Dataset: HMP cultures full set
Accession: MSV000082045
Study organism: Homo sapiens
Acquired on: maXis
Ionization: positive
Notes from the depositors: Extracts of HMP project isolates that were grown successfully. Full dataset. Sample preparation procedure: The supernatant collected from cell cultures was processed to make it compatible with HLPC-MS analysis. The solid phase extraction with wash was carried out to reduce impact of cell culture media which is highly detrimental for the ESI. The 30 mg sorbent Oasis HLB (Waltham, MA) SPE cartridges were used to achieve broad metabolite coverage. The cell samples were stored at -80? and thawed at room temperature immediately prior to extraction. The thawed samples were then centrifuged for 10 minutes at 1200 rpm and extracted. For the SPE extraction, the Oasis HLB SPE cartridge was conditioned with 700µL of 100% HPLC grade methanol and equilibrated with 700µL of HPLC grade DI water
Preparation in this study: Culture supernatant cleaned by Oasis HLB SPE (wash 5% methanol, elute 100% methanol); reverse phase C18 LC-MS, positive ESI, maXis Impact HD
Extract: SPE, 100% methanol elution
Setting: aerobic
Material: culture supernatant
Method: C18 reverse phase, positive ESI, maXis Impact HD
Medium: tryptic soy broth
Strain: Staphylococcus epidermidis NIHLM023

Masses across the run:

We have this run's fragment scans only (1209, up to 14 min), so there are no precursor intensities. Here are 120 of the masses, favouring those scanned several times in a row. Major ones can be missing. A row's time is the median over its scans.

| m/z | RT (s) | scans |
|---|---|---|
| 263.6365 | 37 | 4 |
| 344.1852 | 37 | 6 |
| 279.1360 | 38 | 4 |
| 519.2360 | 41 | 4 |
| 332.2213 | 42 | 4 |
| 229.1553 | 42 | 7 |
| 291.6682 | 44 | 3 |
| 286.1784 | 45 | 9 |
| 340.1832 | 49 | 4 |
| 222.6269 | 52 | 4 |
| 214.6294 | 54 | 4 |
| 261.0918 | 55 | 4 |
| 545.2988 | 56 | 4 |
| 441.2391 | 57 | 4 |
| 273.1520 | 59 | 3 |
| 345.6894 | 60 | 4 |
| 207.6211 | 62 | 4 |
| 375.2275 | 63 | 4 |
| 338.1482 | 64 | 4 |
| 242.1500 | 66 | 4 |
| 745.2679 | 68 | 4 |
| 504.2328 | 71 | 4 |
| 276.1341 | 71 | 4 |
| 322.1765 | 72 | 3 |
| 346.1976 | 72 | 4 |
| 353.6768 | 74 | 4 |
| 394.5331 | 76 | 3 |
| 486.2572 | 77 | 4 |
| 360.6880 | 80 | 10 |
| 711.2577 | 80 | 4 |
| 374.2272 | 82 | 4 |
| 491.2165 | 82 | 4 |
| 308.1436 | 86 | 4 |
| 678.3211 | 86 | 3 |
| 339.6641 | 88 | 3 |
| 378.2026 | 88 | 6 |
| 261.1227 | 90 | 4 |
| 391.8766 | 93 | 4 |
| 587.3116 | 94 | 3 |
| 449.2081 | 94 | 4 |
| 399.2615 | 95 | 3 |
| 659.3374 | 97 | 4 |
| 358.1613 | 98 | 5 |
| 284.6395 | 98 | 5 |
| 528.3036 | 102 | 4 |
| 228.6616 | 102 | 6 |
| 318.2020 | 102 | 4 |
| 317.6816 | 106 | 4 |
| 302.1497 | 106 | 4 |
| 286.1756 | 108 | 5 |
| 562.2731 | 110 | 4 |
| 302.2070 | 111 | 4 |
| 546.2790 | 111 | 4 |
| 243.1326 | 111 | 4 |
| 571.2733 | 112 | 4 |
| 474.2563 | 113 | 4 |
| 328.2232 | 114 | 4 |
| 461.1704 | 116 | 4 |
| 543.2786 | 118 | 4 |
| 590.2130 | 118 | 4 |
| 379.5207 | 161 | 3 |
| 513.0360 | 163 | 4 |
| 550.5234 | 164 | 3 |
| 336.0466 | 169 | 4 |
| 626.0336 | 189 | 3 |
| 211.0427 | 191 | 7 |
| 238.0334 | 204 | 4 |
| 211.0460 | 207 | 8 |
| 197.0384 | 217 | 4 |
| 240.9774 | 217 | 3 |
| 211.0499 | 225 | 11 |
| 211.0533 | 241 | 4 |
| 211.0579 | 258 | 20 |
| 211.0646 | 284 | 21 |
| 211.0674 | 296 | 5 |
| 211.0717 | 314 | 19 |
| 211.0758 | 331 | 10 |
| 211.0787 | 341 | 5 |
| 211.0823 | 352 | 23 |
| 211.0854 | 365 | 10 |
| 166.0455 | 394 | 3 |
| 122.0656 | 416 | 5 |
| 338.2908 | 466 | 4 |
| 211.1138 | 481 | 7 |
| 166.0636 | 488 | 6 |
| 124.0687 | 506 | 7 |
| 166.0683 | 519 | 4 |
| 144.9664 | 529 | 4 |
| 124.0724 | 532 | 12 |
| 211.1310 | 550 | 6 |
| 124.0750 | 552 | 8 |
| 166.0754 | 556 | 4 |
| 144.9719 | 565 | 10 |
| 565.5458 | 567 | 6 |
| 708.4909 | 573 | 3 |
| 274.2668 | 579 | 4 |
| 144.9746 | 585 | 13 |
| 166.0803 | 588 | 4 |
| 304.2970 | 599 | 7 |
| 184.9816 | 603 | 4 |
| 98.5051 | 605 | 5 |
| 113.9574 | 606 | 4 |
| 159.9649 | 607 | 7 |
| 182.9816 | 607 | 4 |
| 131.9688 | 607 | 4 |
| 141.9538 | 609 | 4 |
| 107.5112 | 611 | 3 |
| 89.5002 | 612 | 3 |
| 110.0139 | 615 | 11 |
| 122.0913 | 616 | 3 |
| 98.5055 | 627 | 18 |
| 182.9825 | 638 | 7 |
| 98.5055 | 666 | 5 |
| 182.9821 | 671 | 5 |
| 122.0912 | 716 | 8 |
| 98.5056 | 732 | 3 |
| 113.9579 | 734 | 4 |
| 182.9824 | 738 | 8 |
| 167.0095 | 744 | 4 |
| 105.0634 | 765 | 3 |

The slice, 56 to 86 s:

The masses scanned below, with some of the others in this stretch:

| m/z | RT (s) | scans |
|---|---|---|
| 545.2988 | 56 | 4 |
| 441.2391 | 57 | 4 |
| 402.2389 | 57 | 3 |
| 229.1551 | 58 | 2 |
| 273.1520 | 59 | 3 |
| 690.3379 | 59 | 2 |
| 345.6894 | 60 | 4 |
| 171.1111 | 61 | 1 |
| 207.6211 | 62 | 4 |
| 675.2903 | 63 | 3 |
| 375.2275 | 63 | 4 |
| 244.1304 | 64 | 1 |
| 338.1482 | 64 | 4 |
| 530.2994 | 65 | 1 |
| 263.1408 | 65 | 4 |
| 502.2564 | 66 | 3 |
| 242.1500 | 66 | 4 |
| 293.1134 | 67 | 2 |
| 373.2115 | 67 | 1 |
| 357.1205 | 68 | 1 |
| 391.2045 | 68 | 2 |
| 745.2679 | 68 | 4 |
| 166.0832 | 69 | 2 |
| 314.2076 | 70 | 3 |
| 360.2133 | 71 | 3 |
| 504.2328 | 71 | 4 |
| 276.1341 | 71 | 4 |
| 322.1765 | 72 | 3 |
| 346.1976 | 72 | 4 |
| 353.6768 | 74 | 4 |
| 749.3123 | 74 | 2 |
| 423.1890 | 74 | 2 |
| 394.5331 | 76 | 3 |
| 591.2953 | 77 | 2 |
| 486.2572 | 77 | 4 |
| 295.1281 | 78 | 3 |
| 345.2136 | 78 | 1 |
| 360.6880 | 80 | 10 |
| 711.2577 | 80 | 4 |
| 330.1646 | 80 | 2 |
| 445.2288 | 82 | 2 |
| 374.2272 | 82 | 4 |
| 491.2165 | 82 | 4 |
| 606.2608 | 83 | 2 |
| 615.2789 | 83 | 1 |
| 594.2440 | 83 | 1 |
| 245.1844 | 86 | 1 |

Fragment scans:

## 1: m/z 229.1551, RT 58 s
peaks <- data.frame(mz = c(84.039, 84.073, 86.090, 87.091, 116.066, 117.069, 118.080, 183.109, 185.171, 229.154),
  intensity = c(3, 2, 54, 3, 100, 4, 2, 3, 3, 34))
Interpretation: Ion C11H21N2O3+, likely [M+H]+ of C11H20N2O3; structure open. Much of the strong signal is not assigned to this ion.

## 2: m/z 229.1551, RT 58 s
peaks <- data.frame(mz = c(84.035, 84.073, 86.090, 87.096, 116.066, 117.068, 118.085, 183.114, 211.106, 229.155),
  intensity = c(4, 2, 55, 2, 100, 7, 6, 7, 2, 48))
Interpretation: Ion C11H21N2O3+, likely [M+H]+ of C11H20N2O3; structure open. Much of the strong signal is not assigned to this ion.

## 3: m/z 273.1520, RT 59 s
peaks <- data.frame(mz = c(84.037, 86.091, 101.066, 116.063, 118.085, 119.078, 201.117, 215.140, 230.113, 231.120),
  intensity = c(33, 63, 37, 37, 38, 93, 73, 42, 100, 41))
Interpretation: Small ions: 118.085 C5H12NO2+. No formula scored well. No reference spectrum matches.

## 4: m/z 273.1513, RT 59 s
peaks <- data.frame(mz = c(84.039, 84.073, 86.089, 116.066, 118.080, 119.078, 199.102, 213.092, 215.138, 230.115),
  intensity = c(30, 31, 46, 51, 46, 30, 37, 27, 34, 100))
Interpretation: No formula scored well. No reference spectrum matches.

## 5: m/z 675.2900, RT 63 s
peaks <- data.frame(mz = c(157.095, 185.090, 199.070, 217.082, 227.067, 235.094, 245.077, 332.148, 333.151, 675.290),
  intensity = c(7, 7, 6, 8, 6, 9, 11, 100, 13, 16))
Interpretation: Formula candidates: C35H44N2NaO10+, score 0.38. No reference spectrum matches.

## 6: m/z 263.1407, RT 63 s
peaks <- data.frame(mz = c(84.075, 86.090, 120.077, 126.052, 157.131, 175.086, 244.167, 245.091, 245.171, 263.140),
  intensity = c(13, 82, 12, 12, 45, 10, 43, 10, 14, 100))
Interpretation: Best ion formula, uncertain: C11H23N2O3S+. A better scan would help confirm this. Much of the strong signal is not assigned to this ion.

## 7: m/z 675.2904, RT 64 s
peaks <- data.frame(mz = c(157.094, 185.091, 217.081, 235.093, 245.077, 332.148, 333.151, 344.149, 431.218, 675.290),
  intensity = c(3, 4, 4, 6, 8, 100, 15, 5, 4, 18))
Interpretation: Formula candidates: C37H43N2O10+, score 0.54. The first would be C37H42N2O10 as [M+H]+. Assuming C37H43N2O10+: fragments: 344.149 C19H22NO5+, 332.148 C18H22NO5+, 245.077 C9H13N2O6+, 235.093 C8H15N2O6+, 217.081 C8H13N2O5+, 185.091 C8H13N2O3+. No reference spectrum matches.

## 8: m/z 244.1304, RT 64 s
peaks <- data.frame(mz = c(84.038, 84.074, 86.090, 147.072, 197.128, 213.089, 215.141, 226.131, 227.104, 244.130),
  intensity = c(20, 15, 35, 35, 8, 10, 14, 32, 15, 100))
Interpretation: Mass differences fit NH3 to 227.104. No formula scored well. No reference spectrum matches.

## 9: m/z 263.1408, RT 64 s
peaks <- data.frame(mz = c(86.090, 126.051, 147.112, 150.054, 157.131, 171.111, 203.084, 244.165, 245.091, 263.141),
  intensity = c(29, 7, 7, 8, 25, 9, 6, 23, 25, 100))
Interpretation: Best ion formula, uncertain: C11H23N2O3S+. A better scan would help confirm this. Much of the strong signal is not assigned to this ion.

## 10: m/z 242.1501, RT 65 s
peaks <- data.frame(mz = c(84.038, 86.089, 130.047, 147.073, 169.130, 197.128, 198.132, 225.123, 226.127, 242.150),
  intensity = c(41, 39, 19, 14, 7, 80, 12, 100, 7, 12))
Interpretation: Tentatively CC(C)CC1NC(=O)C(CCC(N)=O)NC1=O or a related isomer (C11H19N3O3, [M+H]+). Class: Carboxylic acids and derivatives. A better scan would help confirm this.
Peaks: 242.150: C11H20N3O3+ (precursor); 225.123: C11H17N2O3+ loss of NH3; 197.128: C10H17N2O2+ loss of CH3NO

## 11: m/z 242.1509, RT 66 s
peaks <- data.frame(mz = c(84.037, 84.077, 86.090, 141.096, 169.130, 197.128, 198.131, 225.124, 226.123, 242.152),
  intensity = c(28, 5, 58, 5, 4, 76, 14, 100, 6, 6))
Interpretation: Tentatively CC(C)CC1NC(=O)C(CCC(N)=O)NC1=O or a related isomer (C11H19N3O3, [M+H]+). Class: Carboxylic acids and derivatives. A better scan would help confirm this.
Peaks: 242.152: C11H20N3O3+ (precursor); 225.124: C11H17N2O3+ loss of NH3; 197.128: C10H17N2O2+ loss of CH3NO

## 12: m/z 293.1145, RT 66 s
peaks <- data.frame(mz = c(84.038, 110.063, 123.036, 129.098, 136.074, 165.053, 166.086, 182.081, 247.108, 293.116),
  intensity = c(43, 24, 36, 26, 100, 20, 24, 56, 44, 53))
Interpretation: Mass differences fit CH2O2 to 247.108. No formula scored well. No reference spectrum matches.

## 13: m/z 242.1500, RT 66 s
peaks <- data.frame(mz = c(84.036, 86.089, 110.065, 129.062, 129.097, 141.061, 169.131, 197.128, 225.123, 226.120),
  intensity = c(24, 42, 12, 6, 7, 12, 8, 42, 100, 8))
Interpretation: Tentatively CC(C)CC1NC(=O)C(CCC(N)=O)NC1=O or a related isomer (C11H19N3O3, [M+H]+). Class: Carboxylic acids and derivatives. A better scan would help confirm this.
Peaks: 225.123: C11H17N2O3+ loss of NH3; 197.128: C10H17N2O2+ loss of CH3NO

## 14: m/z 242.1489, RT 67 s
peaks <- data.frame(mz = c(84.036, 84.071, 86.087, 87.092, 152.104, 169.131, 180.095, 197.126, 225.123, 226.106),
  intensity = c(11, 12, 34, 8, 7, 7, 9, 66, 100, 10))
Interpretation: Best ion formula, uncertain: C11H20N3O3+. Much of the strong signal is not assigned to this ion.

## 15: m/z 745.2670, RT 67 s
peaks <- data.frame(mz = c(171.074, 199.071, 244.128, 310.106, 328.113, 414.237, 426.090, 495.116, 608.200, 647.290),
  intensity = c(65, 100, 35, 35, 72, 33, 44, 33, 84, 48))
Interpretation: Mass differences fit H3PO4 to 647.290. No formula scored well. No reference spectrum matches.

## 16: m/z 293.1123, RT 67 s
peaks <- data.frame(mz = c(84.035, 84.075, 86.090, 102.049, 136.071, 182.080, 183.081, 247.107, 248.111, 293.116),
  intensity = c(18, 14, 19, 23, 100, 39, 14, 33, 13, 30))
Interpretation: Best ion formula, uncertain: C14H17N2O5+. Much of the strong signal is not assigned to this ion.

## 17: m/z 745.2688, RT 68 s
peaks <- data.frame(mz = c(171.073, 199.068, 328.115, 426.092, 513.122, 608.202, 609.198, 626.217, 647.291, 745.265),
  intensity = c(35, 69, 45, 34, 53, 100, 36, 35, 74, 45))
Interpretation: Mass differences fit H3PO4 to 647.291. No formula scored well. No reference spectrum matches.

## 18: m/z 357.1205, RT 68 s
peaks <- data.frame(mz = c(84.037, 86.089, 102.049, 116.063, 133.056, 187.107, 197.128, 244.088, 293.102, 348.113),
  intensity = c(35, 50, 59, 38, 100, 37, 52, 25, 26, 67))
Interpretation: Mass differences fit CH2O2 + H2O to 293.102. No formula scored well. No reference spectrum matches.

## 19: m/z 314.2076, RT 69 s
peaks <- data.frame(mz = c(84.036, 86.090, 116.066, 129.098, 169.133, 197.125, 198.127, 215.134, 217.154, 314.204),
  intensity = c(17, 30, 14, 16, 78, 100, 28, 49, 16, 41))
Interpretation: The ion is C15H28N3O4+. A better scan would help confirm this. Much of the strong signal is not assigned to this ion.

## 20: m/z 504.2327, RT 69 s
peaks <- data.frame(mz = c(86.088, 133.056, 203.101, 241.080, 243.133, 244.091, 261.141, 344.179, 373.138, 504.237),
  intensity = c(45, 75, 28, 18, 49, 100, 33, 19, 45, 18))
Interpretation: Best ion formula, uncertain: C20H34N5O10+.
Peaks: 373.138: C19H21N2O6+; 244.091: C9H14N3O5+; 243.133: C11H19N2O4+; 241.080: C10H13N2O5+; 203.101: C8H15N2O4+

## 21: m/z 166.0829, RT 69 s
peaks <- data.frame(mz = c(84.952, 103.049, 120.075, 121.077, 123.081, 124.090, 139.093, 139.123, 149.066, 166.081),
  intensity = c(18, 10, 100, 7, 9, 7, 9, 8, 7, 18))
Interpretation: Formula candidates: C4H12N3O4+, score 0.09. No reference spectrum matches.

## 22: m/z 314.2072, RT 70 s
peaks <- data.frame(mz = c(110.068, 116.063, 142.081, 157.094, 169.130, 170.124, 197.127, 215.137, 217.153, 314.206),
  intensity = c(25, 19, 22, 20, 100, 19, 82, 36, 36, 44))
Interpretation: Best ion formula, uncertain: C15H28N3O4+.

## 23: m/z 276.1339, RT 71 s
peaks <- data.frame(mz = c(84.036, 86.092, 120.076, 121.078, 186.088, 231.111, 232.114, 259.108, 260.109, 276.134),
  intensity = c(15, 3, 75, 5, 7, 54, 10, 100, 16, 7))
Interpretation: Best ion formula, uncertain: C14H18N3O3+.
Peaks: 276.134: C14H18N3O3+ (precursor); 259.108: C14H15N2O3+ loss of NH3; 231.111: C13H15N2O2+ loss of CH3NO; 186.088: C7H12N3O3+ loss of C7H6; 120.076: C3H10N3O2+ loss of C11H8O
Possible structures for C14H17N3O3 [M+H]+ (probability): Cyclo(S-Phe-S-Gln), NC(=O)CCC1NC(=O)C(Cc2ccccc2)NC1=O (45%); other (55%)

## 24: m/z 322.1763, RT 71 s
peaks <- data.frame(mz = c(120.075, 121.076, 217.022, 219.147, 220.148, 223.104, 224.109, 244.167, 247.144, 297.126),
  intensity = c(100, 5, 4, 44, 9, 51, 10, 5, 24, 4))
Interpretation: Ion C16H24N3O4+, likely [M+H]+ of C16H23N3O4; structure open. A better scan would help confirm this.
Peaks: 247.144: C14H19N2O2+ loss of C2H5NO2; 219.147: C13H19N2O+ loss of C3H5NO3; 120.075: C3H10N3O2+
Possible structures for C16H23N3O4 [M+H]+ (probability): Phe-Val-Gly, CC(C)C(NC(=O)C(N)Cc1ccccc1)C(=O)NCC(=O)O (26%); Phe-Gly-Val, CC(C)C(NC(=O)CNC(=O)C(N)Cc1ccccc1)C(=O)O (6%); Val-Phe-Gly, CC(C)C(N)C(=O)NC(Cc1ccccc1)C(=O)NCC(=O)O (4%); other (64%)

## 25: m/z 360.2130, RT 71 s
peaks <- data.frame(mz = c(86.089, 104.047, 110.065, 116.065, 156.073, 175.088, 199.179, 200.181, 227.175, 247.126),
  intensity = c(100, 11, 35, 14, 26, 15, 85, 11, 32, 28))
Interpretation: Ion C16H30N3O6+, likely [M+H]+ of C16H29N3O6; structure open.

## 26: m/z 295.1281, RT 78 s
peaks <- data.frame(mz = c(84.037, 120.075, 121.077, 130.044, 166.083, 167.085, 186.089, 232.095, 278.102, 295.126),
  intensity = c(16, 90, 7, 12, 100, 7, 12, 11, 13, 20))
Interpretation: Tentatively Glutamylphenylalanine, NC(CCC(=O)NC(Cc1ccccc1)C(=O)O)C(=O)O or a related isomer (C14H18N2O5, [M+H]+). Class: Carboxylic acids and derivatives.
Peaks: 295.126: C14H19N2O5+ (precursor); 278.102: C14H16NO5+ loss of NH3; 232.095: C13H14NO3+ loss of CH5NO2; 186.089: C12H12NO+ loss of C2H7NO4
Possible structures for C14H18N2O5 [M+H]+ (probability): Glutamylphenylalanine, NC(CCC(=O)NC(Cc1ccccc1)C(=O)O)C(=O)O (39%); other (61%)

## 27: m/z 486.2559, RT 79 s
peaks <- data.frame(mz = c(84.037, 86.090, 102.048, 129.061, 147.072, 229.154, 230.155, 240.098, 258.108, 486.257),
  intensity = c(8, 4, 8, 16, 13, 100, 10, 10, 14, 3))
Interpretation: Best ion formula, uncertain: C21H36N5O8+.
Peaks: 486.257: C21H36N5O8+ (precursor); 258.108: C10H16N3O5+; 240.098: C10H14N3O4+; 229.154: C11H21N2O3+

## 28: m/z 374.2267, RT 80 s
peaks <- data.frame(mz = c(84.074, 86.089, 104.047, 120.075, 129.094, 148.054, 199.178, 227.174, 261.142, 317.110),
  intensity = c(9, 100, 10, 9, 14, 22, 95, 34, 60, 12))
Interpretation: Ion C17H32N3O6+, likely [M+H]+ of C17H31N3O6; structure open. Much of the strong signal is not assigned to this ion.

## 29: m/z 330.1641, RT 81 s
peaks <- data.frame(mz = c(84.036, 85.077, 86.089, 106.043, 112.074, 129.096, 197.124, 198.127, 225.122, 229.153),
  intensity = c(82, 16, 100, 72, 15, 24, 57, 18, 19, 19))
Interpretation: Best ion formula, uncertain: C14H24N3O6+. A better scan would help confirm this. Much of the strong signal is not assigned to this ion.

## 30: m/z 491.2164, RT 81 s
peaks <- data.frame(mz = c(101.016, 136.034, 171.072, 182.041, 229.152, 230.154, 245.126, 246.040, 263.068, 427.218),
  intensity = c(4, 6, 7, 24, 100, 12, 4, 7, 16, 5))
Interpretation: Ion C20H35N4O8S+, likely [M+H]+ of C20H34N4O8S; structure open. Class: Polypeptides.
Peaks: 246.040: C12H8NO5+; 229.152: C11H21N2O3+

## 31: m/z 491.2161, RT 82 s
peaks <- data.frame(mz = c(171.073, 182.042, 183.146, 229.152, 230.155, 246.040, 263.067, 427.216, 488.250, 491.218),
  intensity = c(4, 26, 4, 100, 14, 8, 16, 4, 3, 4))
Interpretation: Ion C20H35N4O8S+, likely [M+H]+ of C20H34N4O8S; structure open. Much of the strong signal is not assigned to this ion.

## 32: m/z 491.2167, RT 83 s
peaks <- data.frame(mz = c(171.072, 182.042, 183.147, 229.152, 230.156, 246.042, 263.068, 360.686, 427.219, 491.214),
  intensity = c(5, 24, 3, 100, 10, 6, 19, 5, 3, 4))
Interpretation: Ion C20H35N4O8S+, likely [M+H]+ of C20H34N4O8S; structure open. Class: Polypeptides.
Peaks: 491.214: C20H35N4O8S+ (precursor); 246.042: C9H12NO5S+; 229.152: C11H21N2O3+

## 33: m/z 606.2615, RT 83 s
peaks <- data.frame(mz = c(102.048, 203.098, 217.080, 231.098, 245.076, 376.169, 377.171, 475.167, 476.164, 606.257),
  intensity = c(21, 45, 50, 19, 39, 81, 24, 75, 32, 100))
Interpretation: Ion C24H40N5O13+, likely [M+H]+ of C24H39N5O13; structure open.
Peaks: 606.257: C24H40N5O13+ (precursor); 245.076: C9H13N2O6+; 231.098: C9H15N2O5+; 217.080: C8H13N2O5+

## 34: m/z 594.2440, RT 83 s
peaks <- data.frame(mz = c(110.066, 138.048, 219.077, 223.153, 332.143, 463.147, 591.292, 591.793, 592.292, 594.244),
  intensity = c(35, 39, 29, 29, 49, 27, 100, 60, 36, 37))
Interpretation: Ion C23H40N5O11S+, likely [M+H]+ of C23H39N5O11S; structure open. A better scan would help confirm this.
Peaks: 594.244: C23H40N5O11S+ (precursor); 463.147: C17H27N4O9S+ loss of C6H13NO2; 223.153: C10H23O5+; 138.048: C8H10S+•

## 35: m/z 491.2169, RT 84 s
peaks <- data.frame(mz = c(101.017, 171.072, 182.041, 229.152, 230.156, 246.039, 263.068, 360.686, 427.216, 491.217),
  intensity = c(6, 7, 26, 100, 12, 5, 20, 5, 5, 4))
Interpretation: Ion C20H35N4O8S+, likely [M+H]+ of C20H34N4O8S; structure open. Class: Polypeptides.
Peaks: 491.217: C20H35N4O8S+ (precursor); 427.216: C19H31N4O7+ loss of CH4OS; 229.152: C11H21N2O3+; 182.041: C3H8N3O6+; 101.017: C3H5N2S+

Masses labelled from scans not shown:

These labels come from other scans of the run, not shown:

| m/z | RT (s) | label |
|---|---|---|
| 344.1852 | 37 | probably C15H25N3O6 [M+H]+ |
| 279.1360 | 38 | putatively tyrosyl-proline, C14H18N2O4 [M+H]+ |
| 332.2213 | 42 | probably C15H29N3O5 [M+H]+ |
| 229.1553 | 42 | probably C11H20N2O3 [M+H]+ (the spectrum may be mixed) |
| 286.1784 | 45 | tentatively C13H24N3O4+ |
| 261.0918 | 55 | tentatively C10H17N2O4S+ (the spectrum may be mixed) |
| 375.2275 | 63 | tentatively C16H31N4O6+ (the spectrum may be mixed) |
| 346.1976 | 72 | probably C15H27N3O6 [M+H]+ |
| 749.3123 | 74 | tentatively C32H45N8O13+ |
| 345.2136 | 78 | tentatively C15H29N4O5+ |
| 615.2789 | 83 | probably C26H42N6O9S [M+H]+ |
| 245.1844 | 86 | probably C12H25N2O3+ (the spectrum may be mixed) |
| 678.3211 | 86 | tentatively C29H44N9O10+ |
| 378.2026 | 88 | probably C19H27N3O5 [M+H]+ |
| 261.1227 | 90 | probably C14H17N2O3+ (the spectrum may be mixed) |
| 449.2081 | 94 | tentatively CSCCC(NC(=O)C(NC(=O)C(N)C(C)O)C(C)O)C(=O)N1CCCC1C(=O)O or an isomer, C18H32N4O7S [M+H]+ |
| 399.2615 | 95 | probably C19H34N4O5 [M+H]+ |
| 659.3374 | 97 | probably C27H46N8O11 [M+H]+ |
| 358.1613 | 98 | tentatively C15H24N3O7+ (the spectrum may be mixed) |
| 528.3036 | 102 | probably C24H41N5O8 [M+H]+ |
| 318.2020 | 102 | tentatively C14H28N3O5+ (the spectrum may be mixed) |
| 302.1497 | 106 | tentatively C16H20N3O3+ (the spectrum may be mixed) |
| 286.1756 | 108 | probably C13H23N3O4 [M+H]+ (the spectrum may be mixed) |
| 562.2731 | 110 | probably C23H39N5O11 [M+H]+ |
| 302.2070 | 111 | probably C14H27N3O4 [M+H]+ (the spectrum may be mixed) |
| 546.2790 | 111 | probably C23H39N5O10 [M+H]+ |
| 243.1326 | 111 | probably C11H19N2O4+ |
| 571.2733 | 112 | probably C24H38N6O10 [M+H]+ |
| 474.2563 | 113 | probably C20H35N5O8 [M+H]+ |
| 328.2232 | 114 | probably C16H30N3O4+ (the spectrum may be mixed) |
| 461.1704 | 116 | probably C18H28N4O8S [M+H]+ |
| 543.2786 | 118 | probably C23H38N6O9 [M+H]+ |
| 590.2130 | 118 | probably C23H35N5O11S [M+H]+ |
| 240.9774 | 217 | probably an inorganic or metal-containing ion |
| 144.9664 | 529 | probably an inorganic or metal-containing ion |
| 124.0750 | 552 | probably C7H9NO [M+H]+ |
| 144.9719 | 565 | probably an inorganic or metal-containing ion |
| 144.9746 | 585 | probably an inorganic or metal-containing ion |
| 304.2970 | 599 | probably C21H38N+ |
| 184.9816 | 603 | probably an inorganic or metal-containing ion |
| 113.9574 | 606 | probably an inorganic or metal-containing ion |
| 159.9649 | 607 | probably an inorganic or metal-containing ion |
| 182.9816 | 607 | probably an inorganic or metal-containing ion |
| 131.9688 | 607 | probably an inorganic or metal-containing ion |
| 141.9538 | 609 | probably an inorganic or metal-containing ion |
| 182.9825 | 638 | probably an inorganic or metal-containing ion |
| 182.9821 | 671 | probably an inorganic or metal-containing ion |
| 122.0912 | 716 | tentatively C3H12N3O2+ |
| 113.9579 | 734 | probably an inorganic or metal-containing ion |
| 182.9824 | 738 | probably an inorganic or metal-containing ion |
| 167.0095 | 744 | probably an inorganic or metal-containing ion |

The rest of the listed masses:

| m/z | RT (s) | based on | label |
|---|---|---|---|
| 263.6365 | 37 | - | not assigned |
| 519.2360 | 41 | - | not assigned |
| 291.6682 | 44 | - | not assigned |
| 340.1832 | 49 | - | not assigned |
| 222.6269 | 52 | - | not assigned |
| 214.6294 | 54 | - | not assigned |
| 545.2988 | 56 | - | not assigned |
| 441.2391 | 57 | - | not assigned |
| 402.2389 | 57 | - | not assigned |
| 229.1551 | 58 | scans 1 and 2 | probably C11H20N2O3 [M+H]+ (the spectrum may be mixed) |
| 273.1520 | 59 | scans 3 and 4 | not assigned |
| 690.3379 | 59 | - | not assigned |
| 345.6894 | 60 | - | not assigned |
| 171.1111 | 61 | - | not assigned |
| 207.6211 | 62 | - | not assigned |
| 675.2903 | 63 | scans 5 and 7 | not assigned |
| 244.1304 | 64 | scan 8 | not assigned |
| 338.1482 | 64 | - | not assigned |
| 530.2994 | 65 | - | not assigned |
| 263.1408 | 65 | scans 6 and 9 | tentatively C11H23N2O3S+ (the spectrum may be mixed) |
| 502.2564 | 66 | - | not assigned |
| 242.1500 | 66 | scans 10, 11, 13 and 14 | tentatively CC(C)CC1NC(=O)C(CCC(N)=O)NC1=O or an isomer, C11H19N3O3 [M+H]+ |
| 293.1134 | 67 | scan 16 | tentatively C14H17N2O5+ (the spectrum may be mixed) |
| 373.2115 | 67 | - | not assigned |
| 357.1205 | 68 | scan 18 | not assigned |
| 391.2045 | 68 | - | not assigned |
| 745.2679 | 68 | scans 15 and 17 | not assigned |
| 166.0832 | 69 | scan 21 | not assigned |
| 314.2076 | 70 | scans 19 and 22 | probably C15H28N3O4+ (the spectrum may be mixed) |
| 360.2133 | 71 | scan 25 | probably C16H29N3O6 [M+H]+ |
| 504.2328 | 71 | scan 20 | tentatively C20H34N5O10+ |
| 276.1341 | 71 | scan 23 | tentatively C14H18N3O3+ |
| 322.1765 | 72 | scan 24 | probably C16H23N3O4 [M+H]+ |
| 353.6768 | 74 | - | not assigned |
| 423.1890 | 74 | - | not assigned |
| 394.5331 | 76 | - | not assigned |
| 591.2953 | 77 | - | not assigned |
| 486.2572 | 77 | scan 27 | tentatively C21H36N5O8+ |
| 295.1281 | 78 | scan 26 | tentatively Glutamylphenylalanine or an isomer, C14H18N2O5 [M+H]+ |
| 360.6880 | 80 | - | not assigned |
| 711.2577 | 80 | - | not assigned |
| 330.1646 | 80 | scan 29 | tentatively C14H24N3O6+ (the spectrum may be mixed) |
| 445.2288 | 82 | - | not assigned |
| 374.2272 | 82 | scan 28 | probably C17H31N3O6 [M+H]+ (the spectrum may be mixed) |
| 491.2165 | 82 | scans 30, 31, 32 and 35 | probably C20H34N4O8S [M+H]+ |
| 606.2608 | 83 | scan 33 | probably C24H39N5O13 [M+H]+ |
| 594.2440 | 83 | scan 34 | probably C23H39N5O11S [M+H]+ |
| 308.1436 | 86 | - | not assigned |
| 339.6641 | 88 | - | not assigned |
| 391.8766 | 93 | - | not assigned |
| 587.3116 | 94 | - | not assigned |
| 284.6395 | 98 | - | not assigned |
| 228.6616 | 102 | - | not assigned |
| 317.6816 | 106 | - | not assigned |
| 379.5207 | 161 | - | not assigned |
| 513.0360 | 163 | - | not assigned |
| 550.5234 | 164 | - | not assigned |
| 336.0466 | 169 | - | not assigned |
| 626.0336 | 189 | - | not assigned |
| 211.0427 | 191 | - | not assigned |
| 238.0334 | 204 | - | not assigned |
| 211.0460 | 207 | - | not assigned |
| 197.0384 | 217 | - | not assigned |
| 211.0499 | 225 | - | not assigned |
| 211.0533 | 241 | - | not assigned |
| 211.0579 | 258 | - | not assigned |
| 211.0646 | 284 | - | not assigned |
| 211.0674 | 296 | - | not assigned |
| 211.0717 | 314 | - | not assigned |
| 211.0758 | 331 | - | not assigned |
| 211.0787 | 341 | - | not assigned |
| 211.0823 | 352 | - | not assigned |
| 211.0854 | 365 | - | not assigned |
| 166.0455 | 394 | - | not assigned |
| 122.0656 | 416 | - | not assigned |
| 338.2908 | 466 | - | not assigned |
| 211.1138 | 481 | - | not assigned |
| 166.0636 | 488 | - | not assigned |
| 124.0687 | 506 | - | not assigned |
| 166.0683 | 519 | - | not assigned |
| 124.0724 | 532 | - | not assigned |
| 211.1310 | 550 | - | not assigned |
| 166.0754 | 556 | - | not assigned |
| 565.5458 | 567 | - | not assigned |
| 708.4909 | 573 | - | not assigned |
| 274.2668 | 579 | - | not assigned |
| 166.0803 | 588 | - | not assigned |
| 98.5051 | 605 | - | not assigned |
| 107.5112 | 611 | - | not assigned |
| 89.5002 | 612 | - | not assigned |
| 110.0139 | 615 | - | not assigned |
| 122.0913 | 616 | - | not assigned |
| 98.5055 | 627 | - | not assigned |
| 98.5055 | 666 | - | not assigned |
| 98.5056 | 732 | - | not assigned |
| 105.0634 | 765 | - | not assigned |